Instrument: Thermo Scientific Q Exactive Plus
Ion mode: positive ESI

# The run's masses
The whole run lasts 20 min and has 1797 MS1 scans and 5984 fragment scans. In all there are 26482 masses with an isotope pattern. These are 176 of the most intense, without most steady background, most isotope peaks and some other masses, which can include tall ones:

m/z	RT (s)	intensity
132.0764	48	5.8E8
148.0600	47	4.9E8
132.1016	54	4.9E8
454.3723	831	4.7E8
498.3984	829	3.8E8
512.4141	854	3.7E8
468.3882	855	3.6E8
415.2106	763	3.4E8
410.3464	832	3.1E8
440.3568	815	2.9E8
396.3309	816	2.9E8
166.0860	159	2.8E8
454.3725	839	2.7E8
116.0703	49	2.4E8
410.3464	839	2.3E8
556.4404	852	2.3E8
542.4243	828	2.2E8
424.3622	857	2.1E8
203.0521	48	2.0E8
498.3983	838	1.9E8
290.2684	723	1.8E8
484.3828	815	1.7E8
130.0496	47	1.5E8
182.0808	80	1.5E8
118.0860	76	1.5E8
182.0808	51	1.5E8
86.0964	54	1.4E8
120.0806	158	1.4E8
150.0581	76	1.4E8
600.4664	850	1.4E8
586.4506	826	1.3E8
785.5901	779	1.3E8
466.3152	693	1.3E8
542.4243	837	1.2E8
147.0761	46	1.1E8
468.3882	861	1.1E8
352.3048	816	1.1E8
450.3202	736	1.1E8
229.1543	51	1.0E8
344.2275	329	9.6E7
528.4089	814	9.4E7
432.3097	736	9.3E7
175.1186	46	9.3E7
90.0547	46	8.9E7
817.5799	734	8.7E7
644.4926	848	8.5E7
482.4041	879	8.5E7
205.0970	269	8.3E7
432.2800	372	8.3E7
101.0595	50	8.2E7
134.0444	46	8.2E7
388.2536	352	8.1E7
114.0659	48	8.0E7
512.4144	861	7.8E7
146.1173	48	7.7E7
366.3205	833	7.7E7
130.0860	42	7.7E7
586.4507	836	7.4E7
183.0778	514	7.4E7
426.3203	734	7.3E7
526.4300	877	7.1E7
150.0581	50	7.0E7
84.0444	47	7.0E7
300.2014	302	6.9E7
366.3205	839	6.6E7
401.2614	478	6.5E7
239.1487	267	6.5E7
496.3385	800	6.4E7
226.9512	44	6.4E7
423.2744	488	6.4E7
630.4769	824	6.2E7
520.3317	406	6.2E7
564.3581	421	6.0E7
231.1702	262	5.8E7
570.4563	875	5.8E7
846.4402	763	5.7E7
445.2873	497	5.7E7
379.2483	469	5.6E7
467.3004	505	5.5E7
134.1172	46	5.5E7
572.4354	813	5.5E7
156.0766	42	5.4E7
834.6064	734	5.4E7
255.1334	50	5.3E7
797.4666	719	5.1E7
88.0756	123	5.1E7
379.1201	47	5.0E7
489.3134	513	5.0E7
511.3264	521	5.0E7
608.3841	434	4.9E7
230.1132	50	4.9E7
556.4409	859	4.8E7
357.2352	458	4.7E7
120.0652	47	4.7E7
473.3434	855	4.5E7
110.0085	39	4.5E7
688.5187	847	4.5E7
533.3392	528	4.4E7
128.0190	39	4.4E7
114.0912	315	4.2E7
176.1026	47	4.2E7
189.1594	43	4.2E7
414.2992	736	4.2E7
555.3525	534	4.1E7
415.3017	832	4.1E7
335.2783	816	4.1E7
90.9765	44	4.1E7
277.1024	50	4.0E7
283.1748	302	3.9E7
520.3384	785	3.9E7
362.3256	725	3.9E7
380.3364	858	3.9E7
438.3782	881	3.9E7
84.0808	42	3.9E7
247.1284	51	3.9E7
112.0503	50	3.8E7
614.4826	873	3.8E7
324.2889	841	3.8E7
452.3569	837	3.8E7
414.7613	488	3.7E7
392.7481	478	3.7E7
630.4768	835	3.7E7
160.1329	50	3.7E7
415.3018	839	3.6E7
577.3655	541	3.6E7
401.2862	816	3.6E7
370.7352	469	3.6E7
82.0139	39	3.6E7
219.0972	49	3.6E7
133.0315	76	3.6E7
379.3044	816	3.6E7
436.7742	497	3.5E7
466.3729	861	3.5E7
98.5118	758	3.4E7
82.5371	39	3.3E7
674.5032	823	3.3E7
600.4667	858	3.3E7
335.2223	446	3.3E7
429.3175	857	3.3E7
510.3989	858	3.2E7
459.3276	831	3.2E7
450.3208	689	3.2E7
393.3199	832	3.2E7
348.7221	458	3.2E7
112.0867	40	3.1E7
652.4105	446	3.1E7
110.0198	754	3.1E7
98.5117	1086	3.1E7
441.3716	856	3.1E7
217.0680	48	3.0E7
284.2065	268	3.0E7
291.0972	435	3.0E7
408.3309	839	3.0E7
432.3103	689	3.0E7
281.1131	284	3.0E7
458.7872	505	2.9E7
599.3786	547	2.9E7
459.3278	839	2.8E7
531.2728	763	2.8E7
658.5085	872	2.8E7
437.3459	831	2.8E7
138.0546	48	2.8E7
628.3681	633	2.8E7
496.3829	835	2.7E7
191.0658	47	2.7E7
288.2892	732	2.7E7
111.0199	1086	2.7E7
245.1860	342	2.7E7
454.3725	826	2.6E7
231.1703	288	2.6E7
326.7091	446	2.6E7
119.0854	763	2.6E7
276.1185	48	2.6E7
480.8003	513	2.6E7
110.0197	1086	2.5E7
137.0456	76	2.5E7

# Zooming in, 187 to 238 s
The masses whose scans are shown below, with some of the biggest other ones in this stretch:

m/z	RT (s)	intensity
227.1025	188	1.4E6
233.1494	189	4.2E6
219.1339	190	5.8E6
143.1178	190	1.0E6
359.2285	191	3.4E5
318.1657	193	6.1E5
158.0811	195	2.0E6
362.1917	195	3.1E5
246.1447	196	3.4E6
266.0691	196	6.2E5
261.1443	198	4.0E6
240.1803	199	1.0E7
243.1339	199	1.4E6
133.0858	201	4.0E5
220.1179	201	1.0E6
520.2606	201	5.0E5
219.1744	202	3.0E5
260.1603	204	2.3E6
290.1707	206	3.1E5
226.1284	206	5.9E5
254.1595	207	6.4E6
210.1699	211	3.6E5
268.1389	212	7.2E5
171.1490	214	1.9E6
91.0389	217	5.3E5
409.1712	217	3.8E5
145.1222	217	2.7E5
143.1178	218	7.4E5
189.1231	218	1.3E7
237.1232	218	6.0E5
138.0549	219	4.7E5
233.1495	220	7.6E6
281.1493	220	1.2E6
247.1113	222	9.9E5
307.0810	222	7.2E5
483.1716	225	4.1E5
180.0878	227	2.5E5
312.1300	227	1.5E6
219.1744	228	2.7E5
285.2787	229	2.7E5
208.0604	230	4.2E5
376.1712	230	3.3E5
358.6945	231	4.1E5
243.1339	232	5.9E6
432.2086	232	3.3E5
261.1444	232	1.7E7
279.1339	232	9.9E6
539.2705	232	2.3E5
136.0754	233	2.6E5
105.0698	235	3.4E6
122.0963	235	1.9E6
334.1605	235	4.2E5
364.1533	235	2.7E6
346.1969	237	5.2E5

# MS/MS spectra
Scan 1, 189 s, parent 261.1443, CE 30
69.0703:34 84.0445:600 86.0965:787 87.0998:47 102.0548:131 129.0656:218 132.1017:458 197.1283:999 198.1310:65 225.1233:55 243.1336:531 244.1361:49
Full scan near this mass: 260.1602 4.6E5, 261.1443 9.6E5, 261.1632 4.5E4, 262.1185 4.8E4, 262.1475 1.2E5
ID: Ion C11H21N2O5+, likely [M+H]+ of C11H20N2O5; structure open. Class: Carboxylic acids and derivatives.
Peaks: 84.0445 C4H6NO+; 86.0965 C5H12N+; 102.0548 C4H8NO2+; 129.0656 C5H9N2O2+; 132.1017 C6H14NO2+; 197.1283 C10H17N2O2+ (loss of CH2O2 + H2O); 225.1233 C11H17N2O3+ (loss of 2 H2O); 243.1336 C11H19N2O4+ (loss of H2O)
Chance of each structure for C11H20N2O5 [M+H]+: 43% glutamylisoleucine, CCC(C)C(NC(=O)C(N)CCC(=O)O)C(=O)O; 3% Glu-Leu, CC(C)CC(NC(=O)C(N)CCC(=O)O)C(=O)O; 3% gamma-Glu-Ile, CCC(C)C(NC(=O)CCC(N)C(=O)O)C(=O)O; 51% none of these

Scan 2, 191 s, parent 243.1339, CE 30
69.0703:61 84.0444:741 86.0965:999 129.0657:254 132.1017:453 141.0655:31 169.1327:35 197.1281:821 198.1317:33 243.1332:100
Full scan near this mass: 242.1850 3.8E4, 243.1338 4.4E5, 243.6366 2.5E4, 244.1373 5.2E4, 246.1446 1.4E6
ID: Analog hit: Pyroglutamylvaline | CC(C)C(NC(=O)C1CCC(=O)N1)C(=O)O | [M+H]+ | delta +14.0157 | +CH2. So [M+H]+ of C11H18N2O4. Reads as one more CH2 (methylated form or homolog). The scaffold is a hypothesis.
Peaks: 69.0703 C5H9+; 84.0444 C4H6NO+; 86.0965 C5H12N+; 129.0657 C5H9N2O2+; 132.1017 C6H14NO2+; 169.1327 C9H17N2O+ (loss of C2H2O3); 197.1281 C10H17N2O2+ (loss of CH2O2); 243.1332 precursor

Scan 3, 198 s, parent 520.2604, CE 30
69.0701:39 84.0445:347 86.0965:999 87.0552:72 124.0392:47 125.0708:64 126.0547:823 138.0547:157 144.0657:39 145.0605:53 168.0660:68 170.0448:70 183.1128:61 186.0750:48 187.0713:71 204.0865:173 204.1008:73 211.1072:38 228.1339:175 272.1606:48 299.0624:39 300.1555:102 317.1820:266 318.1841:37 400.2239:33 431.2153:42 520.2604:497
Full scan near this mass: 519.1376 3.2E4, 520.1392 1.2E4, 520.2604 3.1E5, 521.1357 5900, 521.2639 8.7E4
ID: Best ion formula, uncertain: C21H38N5O10+.
Peaks: 84.0445 C4H6NO+; 86.0965 C5H12N+; 87.0552 C3H7N2O+; 124.0392 C6H6NO2+; 125.0708 C6H9N2O+; 126.0547 C6H8NO2+; 138.0547 C7H8NO2+; 145.0605 C5H9N2O3+; 168.0660 C8H10NO3+; 170.0448 C7H8NO4+; 183.1128 C9H15N2O2+; 186.0750 C8H12NO4+; 187.0713 C7H11N2O4+; 204.0865 C8H14NO5+; 204.1008 C12H14NO2+; 228.1339 C10H18N3O3+; 272.1606 C12H22N3O4+; 300.1555 C13H22N3O5+; 317.1820 C13H25N4O5+; 520.2604 precursor

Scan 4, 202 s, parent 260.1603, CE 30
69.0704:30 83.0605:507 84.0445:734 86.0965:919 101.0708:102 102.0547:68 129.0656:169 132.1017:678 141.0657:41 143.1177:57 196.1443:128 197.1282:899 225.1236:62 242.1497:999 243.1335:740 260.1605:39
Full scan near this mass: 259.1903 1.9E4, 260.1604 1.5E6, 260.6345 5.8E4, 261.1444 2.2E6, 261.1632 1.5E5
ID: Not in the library, but it fragments like gamma-Glutamylleucine (CC(C)CC(NC(=O)CCC(N)C(=O)O)C(=O)O) offset by -0.9840 = +HN -O. Formula C11H21N3O4, [M+H]+. The formula is firmer than the structure.
Peaks: 83.0605 C4H7N2+; 84.0445 C4H6NO+; 86.0965 C5H12N+; 101.0708 C4H9N2O+; 102.0547 C4H8NO2+; 129.0656 C5H9N2O2+; 132.1017 C6H14NO2+; 141.0657 C6H9N2O2+; 197.1282 C10H17N2O2+ (loss of CH5NO2); 242.1497 C11H20N3O3+ (loss of H2O); 243.1335 C11H19N2O4+ (loss of NH3); 260.1605 precursor

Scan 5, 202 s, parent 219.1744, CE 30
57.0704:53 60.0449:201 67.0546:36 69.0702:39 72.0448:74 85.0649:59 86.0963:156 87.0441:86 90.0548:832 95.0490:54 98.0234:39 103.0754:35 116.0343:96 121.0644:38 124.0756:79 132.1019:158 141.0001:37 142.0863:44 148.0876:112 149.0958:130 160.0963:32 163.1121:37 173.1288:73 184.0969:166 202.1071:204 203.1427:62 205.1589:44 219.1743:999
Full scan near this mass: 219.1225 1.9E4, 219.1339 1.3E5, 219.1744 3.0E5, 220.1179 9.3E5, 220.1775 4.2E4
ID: Low-mass fragments fit 149.0958 C10H13O+, 95.0490 C6H7O+, 85.0649 C5H9O+, 57.0704 C4H9+. No confident formula. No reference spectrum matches.

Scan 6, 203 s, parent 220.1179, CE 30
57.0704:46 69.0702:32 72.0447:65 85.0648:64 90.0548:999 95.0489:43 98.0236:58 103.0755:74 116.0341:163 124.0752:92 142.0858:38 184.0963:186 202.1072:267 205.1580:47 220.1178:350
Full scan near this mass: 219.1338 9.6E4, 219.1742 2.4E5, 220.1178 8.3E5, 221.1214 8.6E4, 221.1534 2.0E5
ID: [M+H]+, C9H17NO5, CC(C)(CO)C(O)C(=O)NCCC(=O)O, pantothenic acid [level 2]. Compound class: Organic oxygen compounds > Organooxygen compounds.
Peaks: 57.0704 C4H9+; 69.0702 C5H9+; 72.0447 C3H6NO+; 85.0648 C5H9O+; 90.0548 C3H8NO2+; 95.0489 C6H7O+; 98.0236 C4H4NO2+; 103.0755 C5H11O2+ (piece *C(O)C(C)(C)CO); 116.0341 C4H6NO3+ (piece *C(=O)NCCC(=O)O); 124.0752 C7H10NO+; 142.0858 C7H12NO2+ (loss of C2H6O3); 184.0963 C9H14NO3+ (loss of 2 H2O); 202.1072 C9H16NO4+ (loss of H2O); 220.1178 precursor

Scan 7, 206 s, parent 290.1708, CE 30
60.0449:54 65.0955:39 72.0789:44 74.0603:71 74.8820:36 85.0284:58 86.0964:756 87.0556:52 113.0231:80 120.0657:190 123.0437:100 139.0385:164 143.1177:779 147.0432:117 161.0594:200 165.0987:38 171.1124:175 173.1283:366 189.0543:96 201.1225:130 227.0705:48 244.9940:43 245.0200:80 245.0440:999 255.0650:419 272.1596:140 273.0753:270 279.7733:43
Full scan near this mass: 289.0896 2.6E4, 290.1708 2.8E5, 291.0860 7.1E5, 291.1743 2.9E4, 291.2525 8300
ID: Ion C12H24N3O5+, likely [M+H]+ of C12H23N3O5; structure open. Class: Carboxylic acids and derivatives. This scan alone may not settle the call.
Peaks: 60.0449 C2H6NO+; 74.0603 C3H8NO+; 85.0284 C4H5O2+; 86.0964 C5H12N+; 87.0556 C3H7N2O+; 113.0231 C5H5O3+; 120.0657 C4H10NO3+; 123.0437 C7H7O2+; 139.0385 C7H7O3+; 143.1177 C7H15N2O+; 147.0432 C9H7O2+; 161.0594 C10H9O2+; 171.1124 C8H15N2O2+; 173.1283 C8H17N2O2+; 201.1225 C9H17N2O3+ (loss of C3H7NO2); 272.1596 C12H22N3O4+ (loss of H2O)
Chance of each structure for C12H23N3O5 [M+H]+: 8% Leu-Ser-Ala, CC(C)CC(N)C(=O)NC(CO)C(=O)NC(C)C(=O)O; 7% Ser-Leu-Ala, CC(C)CC(NC(=O)C(N)CO)C(=O)NC(C)C(=O)O; 5% Gly-Leu-Thr, CC(C)CC(NC(=O)CN)C(=O)NC(C(=O)O)C(C)O; 80% none of these

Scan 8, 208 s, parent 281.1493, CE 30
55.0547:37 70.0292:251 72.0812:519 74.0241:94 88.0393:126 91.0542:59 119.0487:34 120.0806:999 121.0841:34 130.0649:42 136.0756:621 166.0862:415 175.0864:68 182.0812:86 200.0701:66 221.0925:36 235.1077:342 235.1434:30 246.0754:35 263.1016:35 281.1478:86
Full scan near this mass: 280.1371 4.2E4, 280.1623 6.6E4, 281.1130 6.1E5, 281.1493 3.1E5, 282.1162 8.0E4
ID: [M+H]+ of C14H20N2O4; probably Val-Tyr, CC(C)C(N)C(=O)NC(Cc1ccc(O)cc1)C(=O)O or a near isomer. Class: Carboxylic acids and derivatives. The spectrum may be mixed.
Peaks: 70.0292 C3H4NO+; 72.0812 C4H10N+; 74.0241 C2H4NO2+; 88.0393 C3H6NO2+; 91.0542 C7H7+; 120.0806 C8H10N+; 130.0649 C9H8N+; 136.0756 C8H10NO+; 166.0862 C9H12NO2+; 175.0864 C10H11N2O+; 182.0812 C9H12NO3+ (loss of C5H9NO); 200.0701 C12H10NO2+; 235.1077 C12H15N2O3+ (loss of C2H6O); 281.1478 precursor
Chance of each structure for C14H20N2O4 [M+H]+: 22% Val-Tyr, CC(C)C(N)C(=O)NC(Cc1ccc(O)cc1)C(=O)O; 5% CCCC(N)C(=O)NC(Cc1ccc(O)cc1)C(=O)O; 73% none of these

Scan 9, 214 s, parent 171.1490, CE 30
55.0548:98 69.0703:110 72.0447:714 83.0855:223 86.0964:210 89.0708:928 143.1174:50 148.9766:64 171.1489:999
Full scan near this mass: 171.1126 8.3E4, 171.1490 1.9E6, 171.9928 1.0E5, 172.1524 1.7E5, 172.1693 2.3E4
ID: Ion C9H19N2O+, likely [M+H]+ of C9H18N2O; structure open.
Peaks: 55.0548 C4H7+; 69.0703 C5H9+; 72.0447 C3H6NO+ (loss of C6H13N); 83.0855 C6H11+ (loss of C3H8N2O); 86.0964 C5H12N+ (loss of C4H7NO); 89.0708 C3H9N2O+ (loss of C6H10); 143.1174 C7H15N2O+ (loss of C2H4); 171.1489 precursor
Chance of each structure for C9H18N2O [M+H]+: 22% 3-Cyclohexyl-1,1-dimethylurea, CN(C)C(=O)NC1CCCCC1; 78% none of these

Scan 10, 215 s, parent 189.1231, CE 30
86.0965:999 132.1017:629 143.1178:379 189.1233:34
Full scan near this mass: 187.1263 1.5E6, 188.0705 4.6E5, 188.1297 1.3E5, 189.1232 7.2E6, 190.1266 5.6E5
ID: Ion C8H17N2O3+, likely [M+H]+ of C8H16N2O3; structure open. Class: Carboxylic acids and derivatives.
Peaks: 86.0965 C5H12N+; 132.1017 C6H14NO2+ (loss of C2H3NO); 143.1178 C7H15N2O+ (loss of CH2O2); 189.1233 precursor
Chance of each structure for C8H16N2O3 [M+H]+: 16% Gly-Ile, CCC(C)C(NC(=O)CN)C(=O)O; 12% Gly-Leu, CC(C)CC(NC(=O)CN)C(=O)O; 72% none of these

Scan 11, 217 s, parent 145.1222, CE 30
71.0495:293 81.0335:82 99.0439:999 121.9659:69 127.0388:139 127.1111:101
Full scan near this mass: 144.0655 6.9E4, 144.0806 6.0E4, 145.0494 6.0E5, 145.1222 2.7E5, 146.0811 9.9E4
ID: Ion C8H17O2+, likely [M+H]+ of C8H16O2; structure open. Much of the strong signal is not assigned to this ion. The spectrum may be mixed.

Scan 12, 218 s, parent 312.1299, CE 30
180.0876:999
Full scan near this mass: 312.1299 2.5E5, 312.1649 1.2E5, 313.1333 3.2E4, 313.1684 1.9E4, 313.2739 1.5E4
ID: [M+H]+ of C12H17N5O5, probably N2,N2-Dimethylguanosine, CN(C)c1nc2c(ncn2C2OC(CO)C(O)C2O)c(=O)[nH]1. Class: Purine nucleosides.
Peaks: 180.0876 C7H10N5O+ (piece *n1cnc2c(=O)[nH]c(N(C)C)nc21)
Chance of each structure for C12H17N5O5 [M+H]+: 85% N2,N2-Dimethylguanosine, CN(C)c1nc2c(ncn2C2OC(CO)C(O)C2O)c(=O)[nH]1; 15% none of these

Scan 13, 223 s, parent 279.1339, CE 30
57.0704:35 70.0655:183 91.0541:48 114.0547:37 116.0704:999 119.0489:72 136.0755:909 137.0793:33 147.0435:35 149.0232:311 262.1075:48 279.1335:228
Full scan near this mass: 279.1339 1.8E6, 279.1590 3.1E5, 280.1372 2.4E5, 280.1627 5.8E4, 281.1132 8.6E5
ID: Level 2: tyrosyl-proline | C14H18N2O4 | [M+H]+ | NC(Cc1ccc(O)cc1)C(=O)N1CCCC1C(=O)O Regioisomers cannot be ruled out by MS2. (Organic acids and derivatives > Carboxylic acids and derivatives).
Peaks: 70.0655 C4H8N+ pyrrolinium (proline/pyrrolidine immonium); 91.0541 C7H7+ benzyl/tropylium; 114.0547 C5H8NO2+ (piece *N1CCCC1C(=O)O); 116.0704 C5H10NO2+ (piece *N1CCCC1C(=O)O); 119.0489 C8H7O+; 136.0755 C8H10NO+ tyrosine immonium; 147.0435 C9H7O2+; 149.0232 C8H5O3+; 262.1075 C14H16NO4+ (loss of NH3); 279.1335 precursor

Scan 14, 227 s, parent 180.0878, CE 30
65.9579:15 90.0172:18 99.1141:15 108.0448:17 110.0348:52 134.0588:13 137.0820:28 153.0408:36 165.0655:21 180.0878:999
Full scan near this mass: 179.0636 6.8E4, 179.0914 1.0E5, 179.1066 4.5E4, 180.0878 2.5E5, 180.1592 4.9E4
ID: Ion C7H10N5O+, likely [M+H]+ of C7H9N5O; structure open. The call may need more than this one scan.
Peaks: 110.0348 C4H4N3O+ (loss of C3H6N2); 134.0588 C6H6N4+•; 137.0820 C6H9N4+ (loss of HNCO); 180.0878 precursor
Chance of each structure for C7H9N5O [M+H]+: 36% CN(C)c1nc2nc[nH]c2c(=O)[nH]1; 64% none of these

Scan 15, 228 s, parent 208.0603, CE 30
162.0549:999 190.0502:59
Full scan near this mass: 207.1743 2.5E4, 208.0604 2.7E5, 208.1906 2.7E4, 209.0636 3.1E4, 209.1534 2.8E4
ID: Ion C10H10NO4+, likely [M+H]+ of C10H9NO4; structure open.
Peaks: 162.0549 C9H8NO2+ (loss of CH2O2); 190.0502 C10H8NO3+ (loss of H2O)

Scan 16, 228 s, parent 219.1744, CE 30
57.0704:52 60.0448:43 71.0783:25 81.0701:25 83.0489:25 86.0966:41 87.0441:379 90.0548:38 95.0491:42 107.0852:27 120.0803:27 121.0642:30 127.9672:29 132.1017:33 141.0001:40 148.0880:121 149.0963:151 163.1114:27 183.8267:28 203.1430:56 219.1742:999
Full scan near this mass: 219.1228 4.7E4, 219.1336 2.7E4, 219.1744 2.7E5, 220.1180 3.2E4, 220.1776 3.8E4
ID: Low-mass fragments fit 163.1114 C11H15O+, 149.0963 C10H13O+, 107.0852 C8H11+, 95.0491 C6H7O+, 83.0489 C5H7O+, 81.0701 C6H9+, 57.0704 C4H9+. No confident formula. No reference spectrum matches.

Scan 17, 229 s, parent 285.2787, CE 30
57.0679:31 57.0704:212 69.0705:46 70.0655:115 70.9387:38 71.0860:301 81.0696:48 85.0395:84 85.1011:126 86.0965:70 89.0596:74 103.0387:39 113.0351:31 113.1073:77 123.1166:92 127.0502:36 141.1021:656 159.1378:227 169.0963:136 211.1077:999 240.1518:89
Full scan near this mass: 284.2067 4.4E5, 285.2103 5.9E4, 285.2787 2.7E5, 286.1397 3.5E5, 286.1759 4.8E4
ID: Low-mass fragments fit 159.1378 C9H19O2+, 89.0596 C4H9O2+, 85.1011 C6H13+, 85.0395 C3H5N2O+, 71.0860 C5H11+, 70.0655 C4H8N+, 57.0704 C4H9+. No confident formula. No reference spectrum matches.

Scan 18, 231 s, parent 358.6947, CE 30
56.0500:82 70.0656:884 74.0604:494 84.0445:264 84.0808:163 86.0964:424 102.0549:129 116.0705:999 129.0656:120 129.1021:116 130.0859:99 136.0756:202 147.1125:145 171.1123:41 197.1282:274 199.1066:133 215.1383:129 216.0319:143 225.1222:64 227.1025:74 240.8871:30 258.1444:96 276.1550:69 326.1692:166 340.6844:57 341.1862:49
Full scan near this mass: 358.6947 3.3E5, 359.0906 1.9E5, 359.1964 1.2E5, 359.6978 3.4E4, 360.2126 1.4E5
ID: Low-mass fragments fit 147.1125 C6H15N2O2+, 136.0756 C8H10NO+, 130.0859 C6H12NO2+, 129.1021 C6H13N2O+, 129.0656 C5H9N2O2+, 116.0705 C5H10NO2+, 102.0549 C4H8NO2+, 86.0964 C5H12N+, 84.0808 C5H10N+, 84.0445 C4H6NO+, 74.0604 C3H8NO+, 70.0656 C4H8N+, 56.0500 C3H6N+. Possible markers: 136.0756 (tyrosine immonium), 86.0964 (leucine or isoleucine immonium), 84.0808 (lysine or pipecolate immonium). No confident formula. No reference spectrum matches. The spectrum may be mixed.

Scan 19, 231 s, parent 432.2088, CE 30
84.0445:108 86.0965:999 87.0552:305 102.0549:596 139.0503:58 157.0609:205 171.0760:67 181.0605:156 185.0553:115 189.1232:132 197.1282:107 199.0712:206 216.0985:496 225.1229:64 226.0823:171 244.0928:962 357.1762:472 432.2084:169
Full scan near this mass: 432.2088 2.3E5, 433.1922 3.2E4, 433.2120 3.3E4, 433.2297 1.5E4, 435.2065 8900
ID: Best ion formula, uncertain: C17H30N5O8+. This scan alone may not settle the call.
Peaks: 84.0445 C4H6NO+; 86.0965 C5H12N+; 87.0552 C3H7N2O+; 102.0549 C4H8NO2+; 139.0503 C6H7N2O2+; 157.0609 C6H9N2O3+; 171.0760 C7H11N2O3+; 181.0605 C8H9N2O3+; 185.0553 C7H9N2O4+; 189.1232 C8H17N2O3+; 197.1282 C10H17N2O2+; 199.0712 C8H11N2O4+; 216.0985 C8H14N3O4+; 225.1229 C11H17N2O3+; 226.0823 C9H12N3O4+; 244.0928 C9H14N3O5+; 357.1762 C15H25N4O6+ (loss of C2H5NO2); 432.2084 precursor

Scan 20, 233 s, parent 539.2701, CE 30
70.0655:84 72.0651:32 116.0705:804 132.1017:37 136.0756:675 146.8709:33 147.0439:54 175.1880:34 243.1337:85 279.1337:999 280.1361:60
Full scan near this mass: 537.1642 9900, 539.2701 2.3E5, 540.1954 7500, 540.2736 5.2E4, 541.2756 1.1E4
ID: Low-mass fragments fit 136.0756 C8H10NO+, 116.0705 C5H10NO2+, 70.0655 C4H8N+. Possible markers: 136.0756 (tyrosine immonium). Tentative formulas, best first: C25H39N4O9+ 0.16. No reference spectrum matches.

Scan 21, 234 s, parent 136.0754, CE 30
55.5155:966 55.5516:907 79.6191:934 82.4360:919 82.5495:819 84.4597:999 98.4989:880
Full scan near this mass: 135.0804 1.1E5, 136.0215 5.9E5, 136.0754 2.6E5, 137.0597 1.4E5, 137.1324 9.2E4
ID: Appears at about the same time as scan 13, whose fragments include this mass, so it may be a piece formed before the scan. From this scan alone: Best ion formula, uncertain: C8H10NO+. This scan alone may not settle the call. Much of the strong signal is not assigned to this ion. The spectrum may be mixed.

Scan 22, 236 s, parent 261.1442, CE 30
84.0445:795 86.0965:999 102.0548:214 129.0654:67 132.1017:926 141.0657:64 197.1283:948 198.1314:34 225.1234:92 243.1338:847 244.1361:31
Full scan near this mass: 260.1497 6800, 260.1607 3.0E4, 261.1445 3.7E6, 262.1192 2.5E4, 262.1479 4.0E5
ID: Ion C11H21N2O5+, likely [M+H]+ of C11H20N2O5; structure open. Class: Carboxylic acids and derivatives.
Peaks: 84.0445 C4H6NO+; 86.0965 C5H12N+; 102.0548 C4H8NO2+; 129.0654 C5H9N2O2+; 132.1017 C6H14NO2+; 141.0657 C6H9N2O2+; 197.1283 C10H17N2O2+ (loss of CH2O2 + H2O); 225.1234 C11H17N2O3+ (loss of 2 H2O); 243.1338 C11H19N2O4+ (loss of H2O)
Chance of each structure for C11H20N2O5 [M+H]+: 43% glutamylisoleucine, CCC(C)C(NC(=O)C(N)CCC(=O)O)C(=O)O; 3% Glu-Leu, CC(C)CC(NC(=O)C(N)CCC(=O)O)C(=O)O; 3% gamma-Glu-Ile, CCC(C)C(NC(=O)CCC(N)C(=O)O)C(=O)O; 51% none of these

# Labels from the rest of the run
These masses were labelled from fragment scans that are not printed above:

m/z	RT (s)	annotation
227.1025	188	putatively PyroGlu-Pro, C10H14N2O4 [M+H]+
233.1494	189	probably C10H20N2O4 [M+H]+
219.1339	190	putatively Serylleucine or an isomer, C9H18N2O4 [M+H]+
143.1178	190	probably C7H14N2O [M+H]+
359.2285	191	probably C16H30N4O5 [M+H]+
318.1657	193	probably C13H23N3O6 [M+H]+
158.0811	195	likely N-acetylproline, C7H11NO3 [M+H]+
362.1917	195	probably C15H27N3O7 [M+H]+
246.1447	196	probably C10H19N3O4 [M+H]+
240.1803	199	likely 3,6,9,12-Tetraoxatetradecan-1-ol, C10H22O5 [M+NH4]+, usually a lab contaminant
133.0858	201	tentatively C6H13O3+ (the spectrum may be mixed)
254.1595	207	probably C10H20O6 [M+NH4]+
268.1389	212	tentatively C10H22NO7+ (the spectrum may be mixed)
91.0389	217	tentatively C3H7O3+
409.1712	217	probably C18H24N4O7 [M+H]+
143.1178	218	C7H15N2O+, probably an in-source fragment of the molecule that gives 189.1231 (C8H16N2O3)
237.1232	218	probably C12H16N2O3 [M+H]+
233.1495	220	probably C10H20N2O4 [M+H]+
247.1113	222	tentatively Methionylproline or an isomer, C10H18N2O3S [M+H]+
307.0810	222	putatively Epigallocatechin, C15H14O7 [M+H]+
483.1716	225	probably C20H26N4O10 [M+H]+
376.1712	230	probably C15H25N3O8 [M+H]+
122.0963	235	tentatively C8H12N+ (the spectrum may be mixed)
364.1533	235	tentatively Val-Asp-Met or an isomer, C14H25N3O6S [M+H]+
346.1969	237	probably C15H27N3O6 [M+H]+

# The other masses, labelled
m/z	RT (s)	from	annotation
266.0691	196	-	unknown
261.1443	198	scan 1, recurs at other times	probably C11H20N2O5 [M+H]+ (perhaps background, or a peak's tail)
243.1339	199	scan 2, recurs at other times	probably C11H18N2O4 [M+H]+ (perhaps background, or a peak's tail)
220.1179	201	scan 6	putatively pantothenic acid, C9H17NO5 [M+H]+
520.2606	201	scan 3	tentatively C21H38N5O10+
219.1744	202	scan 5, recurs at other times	unknown (perhaps background, or a peak's tail)
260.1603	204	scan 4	probably C11H21N3O4 [M+H]+
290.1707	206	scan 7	probably C12H23N3O5 [M+H]+
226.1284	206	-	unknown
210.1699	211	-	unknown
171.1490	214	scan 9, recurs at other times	probably C9H18N2O [M+H]+ (perhaps background, or a peak's tail)
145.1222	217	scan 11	probably C8H16O2 [M+H]+ (the spectrum may be mixed)
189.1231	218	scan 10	probably C8H16N2O3 [M+H]+
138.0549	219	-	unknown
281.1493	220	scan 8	likely Val-Tyr or an isomer, C14H20N2O4 [M+H]+ (the spectrum may be mixed)
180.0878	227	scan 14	probably C7H9N5O [M+H]+
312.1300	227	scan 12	likely N2,N2-Dimethylguanosine, C12H17N5O5 [M+H]+
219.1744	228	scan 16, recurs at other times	unknown (perhaps background, or a peak's tail)
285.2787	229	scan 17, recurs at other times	unknown (perhaps background, or a peak's tail)
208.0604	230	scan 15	probably C10H9NO4 [M+H]+
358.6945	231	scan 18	unknown
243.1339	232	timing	probably [M+H-H2O]+ of the molecule that gives 261.1444 (C11H20N2O5)
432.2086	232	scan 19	tentatively C17H30N5O8+
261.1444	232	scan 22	probably C11H20N2O5 [M+H]+
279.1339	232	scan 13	putatively tyrosyl-proline, C14H18N2O4 [M+H]+
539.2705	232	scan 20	unknown
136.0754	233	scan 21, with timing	C8H10NO+, probably an in-source fragment of the molecule that gives 279.1339 (putatively tyrosyl-proline)
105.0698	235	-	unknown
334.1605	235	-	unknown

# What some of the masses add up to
- At 218 s, 2 masses probably come from one molecule, C8H16N2O3: 189.1231 [M+H]+ and 143.1178 fragment.
- At 232 s, 2 masses probably come from one molecule, putatively tyrosyl-proline (C14H18N2O4): 279.1339 [M+H]+ and 136.0754 fragment.
- At 232 s, 2 masses probably come from one molecule, C11H20N2O5: 261.1444 [M+H]+ and 243.1339 [M+H-H2O]+.